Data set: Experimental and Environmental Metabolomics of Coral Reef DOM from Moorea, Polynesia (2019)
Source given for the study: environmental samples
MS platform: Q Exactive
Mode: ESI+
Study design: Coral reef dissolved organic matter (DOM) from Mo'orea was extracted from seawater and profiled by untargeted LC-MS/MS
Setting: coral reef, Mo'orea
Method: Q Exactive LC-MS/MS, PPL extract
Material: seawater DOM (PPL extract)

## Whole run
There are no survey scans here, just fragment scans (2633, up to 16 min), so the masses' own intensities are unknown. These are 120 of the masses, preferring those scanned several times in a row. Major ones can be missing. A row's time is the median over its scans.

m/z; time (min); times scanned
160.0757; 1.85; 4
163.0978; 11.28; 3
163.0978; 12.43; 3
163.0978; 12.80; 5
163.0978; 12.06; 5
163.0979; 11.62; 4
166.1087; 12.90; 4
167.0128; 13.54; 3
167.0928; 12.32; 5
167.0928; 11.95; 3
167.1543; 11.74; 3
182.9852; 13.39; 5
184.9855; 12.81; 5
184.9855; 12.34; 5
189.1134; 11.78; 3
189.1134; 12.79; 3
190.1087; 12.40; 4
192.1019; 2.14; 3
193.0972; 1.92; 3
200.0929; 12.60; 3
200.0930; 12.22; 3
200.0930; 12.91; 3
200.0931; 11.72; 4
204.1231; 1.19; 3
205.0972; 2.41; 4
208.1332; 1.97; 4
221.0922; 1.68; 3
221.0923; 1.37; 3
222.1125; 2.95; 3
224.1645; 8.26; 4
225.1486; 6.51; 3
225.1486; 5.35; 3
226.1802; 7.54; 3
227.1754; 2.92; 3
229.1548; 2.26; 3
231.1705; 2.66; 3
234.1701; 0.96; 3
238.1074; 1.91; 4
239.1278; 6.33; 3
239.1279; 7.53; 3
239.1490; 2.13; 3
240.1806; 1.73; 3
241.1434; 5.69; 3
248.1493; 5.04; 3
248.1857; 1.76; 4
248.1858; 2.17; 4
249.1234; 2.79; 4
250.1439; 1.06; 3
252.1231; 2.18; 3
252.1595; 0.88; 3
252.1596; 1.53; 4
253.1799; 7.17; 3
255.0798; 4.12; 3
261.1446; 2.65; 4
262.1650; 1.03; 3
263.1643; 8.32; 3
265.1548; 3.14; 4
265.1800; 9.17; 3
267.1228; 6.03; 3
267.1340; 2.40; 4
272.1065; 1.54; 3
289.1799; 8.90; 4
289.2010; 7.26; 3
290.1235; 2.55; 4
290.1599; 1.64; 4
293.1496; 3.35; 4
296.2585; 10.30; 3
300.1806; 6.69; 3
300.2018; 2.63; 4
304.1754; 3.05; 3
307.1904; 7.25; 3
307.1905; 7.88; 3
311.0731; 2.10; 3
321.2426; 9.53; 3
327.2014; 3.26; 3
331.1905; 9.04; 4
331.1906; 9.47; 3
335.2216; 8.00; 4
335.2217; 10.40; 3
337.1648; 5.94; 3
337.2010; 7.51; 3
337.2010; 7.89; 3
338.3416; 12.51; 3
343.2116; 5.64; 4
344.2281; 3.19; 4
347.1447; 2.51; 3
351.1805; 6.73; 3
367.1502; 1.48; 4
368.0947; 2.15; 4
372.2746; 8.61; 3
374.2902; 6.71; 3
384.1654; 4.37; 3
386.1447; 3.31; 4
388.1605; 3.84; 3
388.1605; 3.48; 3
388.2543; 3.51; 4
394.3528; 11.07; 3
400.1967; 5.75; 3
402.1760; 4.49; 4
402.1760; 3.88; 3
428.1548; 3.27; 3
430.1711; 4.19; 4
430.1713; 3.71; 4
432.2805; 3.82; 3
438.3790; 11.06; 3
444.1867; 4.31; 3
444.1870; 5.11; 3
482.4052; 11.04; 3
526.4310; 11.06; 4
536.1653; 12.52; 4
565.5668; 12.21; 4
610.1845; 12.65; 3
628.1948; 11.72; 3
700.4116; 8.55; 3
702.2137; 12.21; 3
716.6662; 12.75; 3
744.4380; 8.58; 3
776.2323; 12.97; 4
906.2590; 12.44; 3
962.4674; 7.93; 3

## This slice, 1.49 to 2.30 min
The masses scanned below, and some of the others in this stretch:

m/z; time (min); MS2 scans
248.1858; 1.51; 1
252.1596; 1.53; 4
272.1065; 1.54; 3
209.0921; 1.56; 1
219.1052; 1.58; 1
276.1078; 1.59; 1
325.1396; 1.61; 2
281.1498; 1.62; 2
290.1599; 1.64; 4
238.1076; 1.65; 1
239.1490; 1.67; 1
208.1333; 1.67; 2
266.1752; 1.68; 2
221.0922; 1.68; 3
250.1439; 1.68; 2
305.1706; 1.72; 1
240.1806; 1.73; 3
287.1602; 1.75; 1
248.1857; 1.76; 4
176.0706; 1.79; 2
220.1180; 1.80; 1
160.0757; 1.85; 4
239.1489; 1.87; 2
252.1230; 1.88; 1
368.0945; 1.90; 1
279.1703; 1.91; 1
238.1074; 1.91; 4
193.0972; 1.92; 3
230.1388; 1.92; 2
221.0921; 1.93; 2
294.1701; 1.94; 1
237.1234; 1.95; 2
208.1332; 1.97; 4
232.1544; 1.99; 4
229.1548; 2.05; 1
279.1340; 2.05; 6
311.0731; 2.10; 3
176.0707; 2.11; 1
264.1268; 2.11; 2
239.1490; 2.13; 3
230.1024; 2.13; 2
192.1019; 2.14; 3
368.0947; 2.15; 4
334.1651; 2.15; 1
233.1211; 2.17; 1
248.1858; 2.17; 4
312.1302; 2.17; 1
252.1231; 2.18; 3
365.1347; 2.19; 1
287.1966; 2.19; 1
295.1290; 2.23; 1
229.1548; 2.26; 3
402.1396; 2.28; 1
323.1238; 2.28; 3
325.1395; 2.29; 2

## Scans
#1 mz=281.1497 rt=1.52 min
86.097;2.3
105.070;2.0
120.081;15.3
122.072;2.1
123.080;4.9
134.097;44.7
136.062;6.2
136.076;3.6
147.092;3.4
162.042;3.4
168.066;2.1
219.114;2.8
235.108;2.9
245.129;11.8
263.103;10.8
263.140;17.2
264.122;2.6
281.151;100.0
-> Composition C14H21N2O4+; not identified further.
Peak assignments:
86.097 C5H12N+
105.070 C8H9+
120.081 C8H10N+
123.080 C8H11O+
134.097 C9H12N+
136.076 C8H10NO+
147.092 C9H11N2+
168.066 C8H10NO3+
235.108 C12H15N2O3+ loss of C2H6O
245.129 C14H17N2O2+ loss of 2 H2O
263.140 C14H19N2O3+ loss of H2O
281.151 precursor

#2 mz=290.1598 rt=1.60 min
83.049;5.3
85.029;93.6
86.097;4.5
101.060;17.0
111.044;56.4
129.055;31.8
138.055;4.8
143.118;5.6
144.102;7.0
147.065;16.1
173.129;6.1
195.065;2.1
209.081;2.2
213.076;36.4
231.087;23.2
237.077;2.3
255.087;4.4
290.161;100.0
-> Fragments are those of a acylcarnitine. Mass fits CAR 6:1;O2, C13H23NO6, as [M+H]+.
Peak assignments:
83.049 C5H7O+
85.029 C4H5O2+
86.097 C5H12N+
101.060 C5H9O2+
111.044 C6H7O2+
129.055 C6H9O3+
138.055 C7H8NO2+
144.102 C7H14NO2+
147.065 C6H11O4+
213.076 C10H13O5+
231.087 C10H15O6+ loss of C3H9N
290.161 precursor

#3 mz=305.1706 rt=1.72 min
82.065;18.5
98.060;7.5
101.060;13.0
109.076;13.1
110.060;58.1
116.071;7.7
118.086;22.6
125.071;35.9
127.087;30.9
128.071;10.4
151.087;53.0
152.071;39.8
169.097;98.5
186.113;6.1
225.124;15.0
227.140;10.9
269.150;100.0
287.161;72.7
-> Ion C13H25N2O6+, likely [M+H]+ of C13H24N2O6; structure open.
Peak assignments:
82.065 C5H8N+
98.060 C5H8NO+
101.060 C5H9O2+
109.076 C6H9N2+
110.060 C6H8NO+
116.071 C5H10NO2+
118.086 C5H12NO2+
125.071 C6H9N2O+
127.087 C6H11N2O+
128.071 C6H10NO2+
151.087 C8H11N2O+
152.071 C8H10NO2+
169.097 C8H13N2O2+
186.113 C9H16NO3+
225.124 C11H17N2O3+
227.140 C11H19N2O3+ loss of C2H6O3
269.150 C13H21N2O4+ loss of 2 H2O
287.161 C13H23N2O5+ loss of H2O
Chance of each structure for C13H24N2O6 [M+H]+:
CC(=O)NC1C(O)OC(C)C(NC(=O)CC(C)(C)O)C1O (in silico) 19%
something else 81%

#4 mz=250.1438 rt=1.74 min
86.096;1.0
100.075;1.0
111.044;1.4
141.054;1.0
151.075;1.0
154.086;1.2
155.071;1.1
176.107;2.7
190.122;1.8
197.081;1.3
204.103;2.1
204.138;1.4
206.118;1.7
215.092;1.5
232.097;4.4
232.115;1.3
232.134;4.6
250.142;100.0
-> Composition C14H20NO3+; not identified further.
Peak assignments:
86.096 C5H12N+
100.075 C5H10NO+
111.044 C6H7O2+
141.054 C7H9O3+
151.075 C9H11O2+ loss of C5H9NO
154.086 C8H12NO2+ loss of C6H8O
155.071 C8H11O3+ loss of C6H9N
176.107 C11H14NO+ loss of C3H6O2
190.122 C12H16NO+ loss of C2H4O2
204.103 C12H14NO2+ loss of C2H6O
204.138 C13H18NO+ loss of CH2O2
206.118 C12H16NO2+ loss of C2H4O
232.134 C14H18NO2+ loss of H2O
250.142 precursor

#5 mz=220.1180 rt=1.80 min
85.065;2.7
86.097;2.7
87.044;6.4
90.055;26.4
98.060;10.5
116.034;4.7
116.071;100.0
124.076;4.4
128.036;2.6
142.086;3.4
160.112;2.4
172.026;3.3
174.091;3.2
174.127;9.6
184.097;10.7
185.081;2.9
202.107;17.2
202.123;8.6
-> Ion C9H18NO5+, likely [M+H]+ of C9H17NO5; structure open.
Peak assignments:
87.044 C4H7O2+
90.055 C3H8NO2+
98.060 C5H8NO+
116.034 C4H6NO3+
116.071 C5H10NO2+
124.076 C7H10NO+
184.097 C9H14NO3+ loss of 2 H2O
202.107 C9H16NO4+ loss of H2O
Chance of each structure for C9H17NO5 [M+H]+:
pantothenic acid, CC(C)(CO)C(O)C(=O)NCCC(=O)O 25%
something else 75%

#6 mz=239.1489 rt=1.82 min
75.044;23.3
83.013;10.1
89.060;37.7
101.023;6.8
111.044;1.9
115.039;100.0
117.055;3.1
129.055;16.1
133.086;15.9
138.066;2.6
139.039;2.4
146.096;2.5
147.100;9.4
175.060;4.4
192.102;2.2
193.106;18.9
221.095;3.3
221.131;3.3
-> Ion C10H23O6+, likely [M+H]+ of C10H22O6; structure open.
Peak assignments:
75.044 C3H7O2+
83.013 C4H3O2+
89.060 C4H9O2+
101.023 C4H5O3+
115.039 C5H7O3+
129.055 C6H9O3+
133.086 C6H13O3+

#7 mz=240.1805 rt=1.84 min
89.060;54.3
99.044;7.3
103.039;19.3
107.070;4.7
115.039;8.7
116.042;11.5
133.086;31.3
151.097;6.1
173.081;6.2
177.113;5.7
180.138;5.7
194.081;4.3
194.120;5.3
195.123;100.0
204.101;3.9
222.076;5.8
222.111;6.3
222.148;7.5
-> Ion C10H26NO5+, likely [M+NH4]+ of C10H22O5; structure open.
Peak assignments:
89.060 C4H9O2+
99.044 C5H7O2+
103.039 C4H7O3+
107.070 C4H11O3+
115.039 C5H7O3+
151.097 C6H15O4+ loss of C4H11NO
177.113 C8H17O4+
195.123 C8H19O5+ loss of C2H7N
Chance of each structure for C10H22O5 [M+NH4]+:
3,6,9,12-Tetraoxatetradecan-1-ol, CCOCCOCCOCCOCCO 43%
something else 57%

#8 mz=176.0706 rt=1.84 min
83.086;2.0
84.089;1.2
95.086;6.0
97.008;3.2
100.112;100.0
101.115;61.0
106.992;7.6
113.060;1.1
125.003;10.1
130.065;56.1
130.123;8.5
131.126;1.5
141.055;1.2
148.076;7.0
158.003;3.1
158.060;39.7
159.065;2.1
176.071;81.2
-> Ion C10H10NO2+, likely [M+H]+ of C10H9NO2; structure open.

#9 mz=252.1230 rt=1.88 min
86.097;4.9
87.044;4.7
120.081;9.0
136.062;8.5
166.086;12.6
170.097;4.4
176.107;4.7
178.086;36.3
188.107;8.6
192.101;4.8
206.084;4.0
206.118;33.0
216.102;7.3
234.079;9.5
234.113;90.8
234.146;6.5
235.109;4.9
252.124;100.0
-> Ion C13H18NO4+, likely [M+H]+ of C13H17NO4; structure open.
Peak assignments:
86.097 C5H12N+
87.044 C4H7O2+
120.081 C8H10N+
166.086 C9H12NO2+ loss of C4H6O2
170.097 C12H12N+
176.107 C11H14NO+ loss of C2H4O3
178.086 C10H12NO2+ loss of C3H6O2
188.107 C12H14NO+ loss of CH2O2 + H2O
206.118 C12H16NO2+ loss of CH2O2
216.102 C13H14NO2+ loss of 2 H2O
234.113 C13H16NO3+ loss of H2O
252.124 precursor

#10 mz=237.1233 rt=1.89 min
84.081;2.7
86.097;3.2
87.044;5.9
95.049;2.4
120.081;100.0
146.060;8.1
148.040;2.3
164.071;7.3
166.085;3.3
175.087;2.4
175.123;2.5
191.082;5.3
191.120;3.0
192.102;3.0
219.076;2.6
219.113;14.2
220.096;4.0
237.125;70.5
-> Ion C12H17N2O3+, likely [M+H]+ of C12H16N2O3; structure open.
Peak assignments:
87.044 C4H7O2+
120.081 C8H10N+
146.060 C9H8NO+ loss of C3H9NO2
164.071 C9H10NO2+ loss of C3H7NO
191.082 C10H11N2O2+ loss of C2H6O
219.113 C12H15N2O2+ loss of H2O
237.125 precursor

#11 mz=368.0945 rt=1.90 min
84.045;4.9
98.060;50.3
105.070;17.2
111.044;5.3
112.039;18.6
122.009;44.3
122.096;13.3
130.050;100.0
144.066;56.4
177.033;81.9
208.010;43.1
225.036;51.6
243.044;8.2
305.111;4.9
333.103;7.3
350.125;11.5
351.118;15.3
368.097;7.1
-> Ion C12H22N3O6S2+, likely [M+H]+ of C12H21N3O6S2; structure open.
Peak assignments:
84.045 C4H6NO+
98.060 C5H8NO+
105.070 C8H9+
111.044 C6H7O2+
112.039 C5H6NO2+
122.096 C8H12N+
130.050 C5H8NO3+
144.066 C6H10NO3+
177.033 C5H9N2O3S+
208.010 C6H10NO3S2+
225.036 C6H13N2O3S2+
243.044 C9H11N2O4S+
368.097 precursor
Chance of each structure for C12H21N3O6S2 [M+H]+:
CNC(CCC(=O)NC(CSSC)C(=O)NCC(=O)O)C(=O)O (in silico) 21%
something else 79%

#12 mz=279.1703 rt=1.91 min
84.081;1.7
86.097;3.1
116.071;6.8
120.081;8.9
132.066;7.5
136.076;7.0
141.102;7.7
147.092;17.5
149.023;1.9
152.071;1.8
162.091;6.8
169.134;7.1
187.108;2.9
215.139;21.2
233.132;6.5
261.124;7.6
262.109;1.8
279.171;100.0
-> Ion formula probably C15H23N2O3+.
Peak assignments:
84.081 C5H10N+
86.097 C5H12N+
116.071 C5H10NO2+
120.081 C8H10N+
132.066 C5H10NO3+
136.076 C8H10NO+
141.102 C7H13N2O+
147.092 C9H11N2+
149.023 C8H5O3+
152.071 C8H10NO2+
162.091 C10H12NO+
169.134 C9H17N2O+
187.108 C8H15N2O3+ loss of C7H8
215.139 C10H19N2O3+ loss of C5H4
279.171 precursor

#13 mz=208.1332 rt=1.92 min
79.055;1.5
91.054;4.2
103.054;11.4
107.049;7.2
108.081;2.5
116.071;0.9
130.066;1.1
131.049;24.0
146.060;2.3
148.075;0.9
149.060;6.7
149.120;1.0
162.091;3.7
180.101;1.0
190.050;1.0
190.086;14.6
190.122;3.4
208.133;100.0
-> Composition C12H18NO2+; not identified further.
Peak assignments:
79.055 C6H7+
91.054 C7H7+
103.054 C8H7+
107.049 C7H7O+
108.081 C7H10N+
130.066 C9H8N+
131.049 C9H7O+
146.060 C9H8NO+
149.060 C9H9O2+ loss of C3H9N
162.091 C10H12NO+ loss of C2H6O
190.122 C12H16NO+ loss of H2O
208.133 precursor

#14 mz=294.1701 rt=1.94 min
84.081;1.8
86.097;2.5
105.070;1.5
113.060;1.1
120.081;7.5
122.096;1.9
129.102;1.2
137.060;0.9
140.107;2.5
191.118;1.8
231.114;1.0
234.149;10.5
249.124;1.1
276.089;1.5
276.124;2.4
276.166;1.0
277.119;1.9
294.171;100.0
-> Composition C16H24NO4+; not identified further.
Peak assignments:
84.081 C5H10N+
86.097 C5H12N+
105.070 C8H9+
113.060 C6H9O2+
120.081 C8H10N+
122.096 C8H12N+
137.060 C8H9O2+
140.107 C8H14NO+
234.149 C14H20NO2+ loss of C2H4O2
294.171 precursor

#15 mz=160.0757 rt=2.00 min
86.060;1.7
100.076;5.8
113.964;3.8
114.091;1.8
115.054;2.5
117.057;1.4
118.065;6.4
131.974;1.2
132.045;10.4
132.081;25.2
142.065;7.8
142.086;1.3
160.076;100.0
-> Composition C10H10NO+; not identified further.
Peak assignments:
115.054 C9H7+ loss of CH3NO
118.065 C8H8N+ loss of C2H2O
132.045 C8H6NO+ loss of C2H4
132.081 C9H10N+ loss of CO
142.065 C10H8N+ loss of H2O
160.076 precursor

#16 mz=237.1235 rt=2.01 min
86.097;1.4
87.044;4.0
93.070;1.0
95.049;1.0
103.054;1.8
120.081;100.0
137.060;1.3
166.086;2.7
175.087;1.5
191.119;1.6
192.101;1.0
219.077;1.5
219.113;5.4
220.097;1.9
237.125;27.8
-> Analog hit: Phenylalanine | NC(Cc1ccccc1)C(=O)O | [M+H]+ | delta +71.0371 | +C3H5NO. Likely C12H16N2O3, observed as [M+H]+. Treat the relationship as a lead only.
Peak assignments:
103.054 C8H7+
120.081 C8H10N+
137.060 C8H9O2+
166.086 C9H12NO2+ loss of C3H5NO
191.119 C11H15N2O+ loss of CH2O2
192.101 C11H14NO2+ loss of CH3NO
219.113 C12H15N2O2+ loss of H2O
220.097 C12H14NO3+ loss of NH3
237.125 precursor

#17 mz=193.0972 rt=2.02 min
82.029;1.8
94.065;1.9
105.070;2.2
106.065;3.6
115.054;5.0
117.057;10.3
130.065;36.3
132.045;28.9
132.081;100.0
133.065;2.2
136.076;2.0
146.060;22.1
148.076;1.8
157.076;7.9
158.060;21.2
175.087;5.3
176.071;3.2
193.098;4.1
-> Ion C10H13N2O2+, likely [M+H]+ of C10H12N2O2; structure open.
Peak assignments:
115.054 C9H7+ loss of CH6N2O2
117.057 C8H7N+•
130.065 C9H8N+ loss of CH5NO2
132.045 C8H6NO+ loss of C2H7NO
132.081 C9H10N+ loss of CH3NO2
146.060 C9H8NO+ loss of CH5NO
157.076 C10H9N2+ loss of 2 H2O
158.060 C10H8NO+ loss of H2O + NH3
175.087 C10H11N2O+ loss of H2O
193.098 precursor

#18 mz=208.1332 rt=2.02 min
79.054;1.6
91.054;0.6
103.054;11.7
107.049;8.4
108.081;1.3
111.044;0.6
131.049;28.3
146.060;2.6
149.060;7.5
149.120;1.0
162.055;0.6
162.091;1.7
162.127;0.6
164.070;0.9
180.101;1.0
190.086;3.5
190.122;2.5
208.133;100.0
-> Composition C12H18NO2+; not identified further.
Peak assignments:
79.054 C6H7+
103.054 C8H7+
107.049 C7H7O+
108.081 C7H10N+
131.049 C9H7O+
146.060 C9H8NO+
149.060 C9H9O2+ loss of C3H9N
162.091 C10H12NO+ loss of C2H6O
190.122 C12H16NO+ loss of H2O
208.133 precursor

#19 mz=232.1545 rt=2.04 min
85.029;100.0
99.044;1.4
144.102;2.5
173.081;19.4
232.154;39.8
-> Composition C11H22NO4+; not identified further.
Peak assignments:
85.029 C4H5O2+
173.081 C8H13O4+ loss of C3H9N
232.154 precursor

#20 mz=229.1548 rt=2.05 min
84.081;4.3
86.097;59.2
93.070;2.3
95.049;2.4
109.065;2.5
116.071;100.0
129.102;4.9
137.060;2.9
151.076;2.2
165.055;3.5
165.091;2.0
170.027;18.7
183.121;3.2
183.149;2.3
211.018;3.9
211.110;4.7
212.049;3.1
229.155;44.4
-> Ion C11H21N2O3+, likely [M+H]+ of C11H20N2O3; structure open.
Peak assignments:
84.081 C5H10N+
86.097 C5H12N+
116.071 C5H10NO2+
129.102 C6H13N2O+
229.155 precursor
Chance of each structure for C11H20N2O3 [M+H]+:
H-Ile-Pro-OH, CCC(C)C(N)C(=O)N1CCCC1C(=O)O 27%
Leucylproline, CC(C)CC(N)C(=O)N1CCCC1C(=O)O 17%
something else 56%

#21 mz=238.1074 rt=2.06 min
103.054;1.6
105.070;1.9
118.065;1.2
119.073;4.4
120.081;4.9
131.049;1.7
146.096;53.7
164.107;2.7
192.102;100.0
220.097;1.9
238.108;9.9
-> Ion C12H16NO4+, likely [M+H]+ of C12H15NO4; structure open.
Peak assignments:
120.081 C8H10N+
146.096 C10H12N+ loss of C2H4O4
192.102 C11H14NO2+ loss of CH2O2
238.108 precursor

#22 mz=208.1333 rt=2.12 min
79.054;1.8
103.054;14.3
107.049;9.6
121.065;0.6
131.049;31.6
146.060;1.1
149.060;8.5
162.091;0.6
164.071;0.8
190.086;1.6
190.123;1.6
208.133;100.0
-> Composition C12H18NO2+; not identified further.
Peak assignments:
79.054 C6H7+
103.054 C8H7+
107.049 C7H7O+
131.049 C9H7O+
149.060 C9H9O2+ loss of C3H9N
190.123 C12H16NO+ loss of H2O
208.133 precursor

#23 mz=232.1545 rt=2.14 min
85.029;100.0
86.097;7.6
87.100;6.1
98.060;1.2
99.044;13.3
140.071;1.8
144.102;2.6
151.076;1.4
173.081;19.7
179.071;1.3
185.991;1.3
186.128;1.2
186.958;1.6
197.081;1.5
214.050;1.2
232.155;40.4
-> Fragments are those of a acylcarnitine. Mass fits CAR 4:0, C11H21NO4, as [M+H]+. The spectrum gives chain length, not branching or attachment site.
Peak assignments:
85.029 C4H5O2+
86.097 C5H12N+
99.044 C5H7O2+
173.081 C8H13O4+ loss of C3H9N
232.155 precursor

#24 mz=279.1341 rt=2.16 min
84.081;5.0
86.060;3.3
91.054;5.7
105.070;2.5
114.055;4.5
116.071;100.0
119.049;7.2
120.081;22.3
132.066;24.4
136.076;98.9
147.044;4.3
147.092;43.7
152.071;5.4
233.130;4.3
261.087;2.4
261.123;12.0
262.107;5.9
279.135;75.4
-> C14H18N2O4, [M+H]+: tyrosyl-proline or an isomer (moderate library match). NC(Cc1ccc(O)cc1)C(=O)N1CCCC1C(=O)O.
Peak assignments:
84.081 C5H10N+
91.054 C7H7+
114.055 C5H8NO2+
116.071 C5H10NO2+
119.049 C8H7O+
120.081 C8H10N+
132.066 C5H10NO3+
136.076 C8H10NO+
147.044 C9H7O2+
262.107 C14H16NO4+ loss of NH3
279.135 precursor

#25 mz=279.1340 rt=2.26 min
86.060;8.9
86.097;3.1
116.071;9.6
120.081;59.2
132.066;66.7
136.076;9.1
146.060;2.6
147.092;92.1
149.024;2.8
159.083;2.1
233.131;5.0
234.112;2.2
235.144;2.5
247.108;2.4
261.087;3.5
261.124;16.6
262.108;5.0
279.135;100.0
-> Ion formula probably C14H19N2O4+.
Peak assignments:
86.060 C4H8NO+
116.071 C5H10NO2+
120.081 C8H10N+
132.066 C5H10NO3+
136.076 C8H10NO+
147.092 C9H11N2+
261.124 C14H17N2O3+ loss of H2O
262.108 C14H16NO4+ loss of NH3
279.135 precursor

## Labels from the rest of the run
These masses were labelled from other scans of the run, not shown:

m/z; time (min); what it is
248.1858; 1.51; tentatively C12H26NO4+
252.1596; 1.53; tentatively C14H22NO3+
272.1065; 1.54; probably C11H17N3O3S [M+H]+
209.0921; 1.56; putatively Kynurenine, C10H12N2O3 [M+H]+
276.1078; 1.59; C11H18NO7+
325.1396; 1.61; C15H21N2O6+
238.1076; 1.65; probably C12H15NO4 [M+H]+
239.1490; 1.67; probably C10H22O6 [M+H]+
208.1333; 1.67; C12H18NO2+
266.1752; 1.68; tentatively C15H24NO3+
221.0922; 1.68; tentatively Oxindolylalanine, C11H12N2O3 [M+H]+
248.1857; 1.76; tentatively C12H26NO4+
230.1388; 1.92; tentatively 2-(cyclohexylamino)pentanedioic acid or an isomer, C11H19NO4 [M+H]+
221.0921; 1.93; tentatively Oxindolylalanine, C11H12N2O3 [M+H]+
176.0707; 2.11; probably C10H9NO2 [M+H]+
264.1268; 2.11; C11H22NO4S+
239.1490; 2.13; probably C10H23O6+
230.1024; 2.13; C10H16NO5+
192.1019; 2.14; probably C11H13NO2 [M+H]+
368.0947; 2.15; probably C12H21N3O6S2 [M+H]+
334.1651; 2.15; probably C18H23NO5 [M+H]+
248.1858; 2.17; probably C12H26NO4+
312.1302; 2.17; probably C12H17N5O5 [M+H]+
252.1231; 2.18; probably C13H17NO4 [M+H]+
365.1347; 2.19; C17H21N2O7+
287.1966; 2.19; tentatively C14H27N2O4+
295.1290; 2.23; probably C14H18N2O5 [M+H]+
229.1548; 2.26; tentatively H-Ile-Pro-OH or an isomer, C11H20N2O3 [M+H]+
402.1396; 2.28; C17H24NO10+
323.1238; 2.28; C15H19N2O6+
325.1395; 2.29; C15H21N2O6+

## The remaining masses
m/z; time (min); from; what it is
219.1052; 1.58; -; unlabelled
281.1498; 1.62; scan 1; C14H21N2O4+
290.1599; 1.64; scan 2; CAR 6:1;O2, C13H23NO6 [M+H]+
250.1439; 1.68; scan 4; C14H20NO3+
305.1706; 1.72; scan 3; probably C13H24N2O6 [M+H]+
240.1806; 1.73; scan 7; probably C10H22O5 [M+NH4]+
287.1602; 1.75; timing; probably [M+H-H2O]+ of the molecule that gives 305.1706 (C13H24N2O6)
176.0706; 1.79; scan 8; probably C10H9NO2 [M+H]+
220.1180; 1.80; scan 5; probably C9H17NO5 [M+H]+
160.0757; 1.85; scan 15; C10H10NO+
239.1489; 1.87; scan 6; probably C10H22O6 [M+H]+
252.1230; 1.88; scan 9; probably C13H17NO4 [M+H]+
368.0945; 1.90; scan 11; probably C12H21N3O6S2 [M+H]+
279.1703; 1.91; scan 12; tentatively C15H23N2O3+
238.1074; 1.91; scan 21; probably C12H15NO4 [M+H]+
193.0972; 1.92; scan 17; probably C10H12N2O2 [M+H]+
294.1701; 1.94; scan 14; C16H24NO4+
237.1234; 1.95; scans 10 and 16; probably C12H16N2O3 [M+H]+
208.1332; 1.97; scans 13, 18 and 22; C12H18NO2+
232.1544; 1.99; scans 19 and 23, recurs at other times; CAR 4:0, C11H21NO4 [M+H]+ (perhaps background, or a peak's tail)
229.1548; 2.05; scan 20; probably C11H20N2O3 [M+H]+
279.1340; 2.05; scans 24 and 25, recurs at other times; tentatively tyrosyl-proline or an isomer, C14H18N2O4 [M+H]+ (perhaps background, or a peak's tail)
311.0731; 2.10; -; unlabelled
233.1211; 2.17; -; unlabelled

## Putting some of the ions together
- At 1.72 min, 2 masses probably come from one molecule, C13H24N2O6: 305.1706 [M+H]+ and 287.1602 [M+H-H2O]+.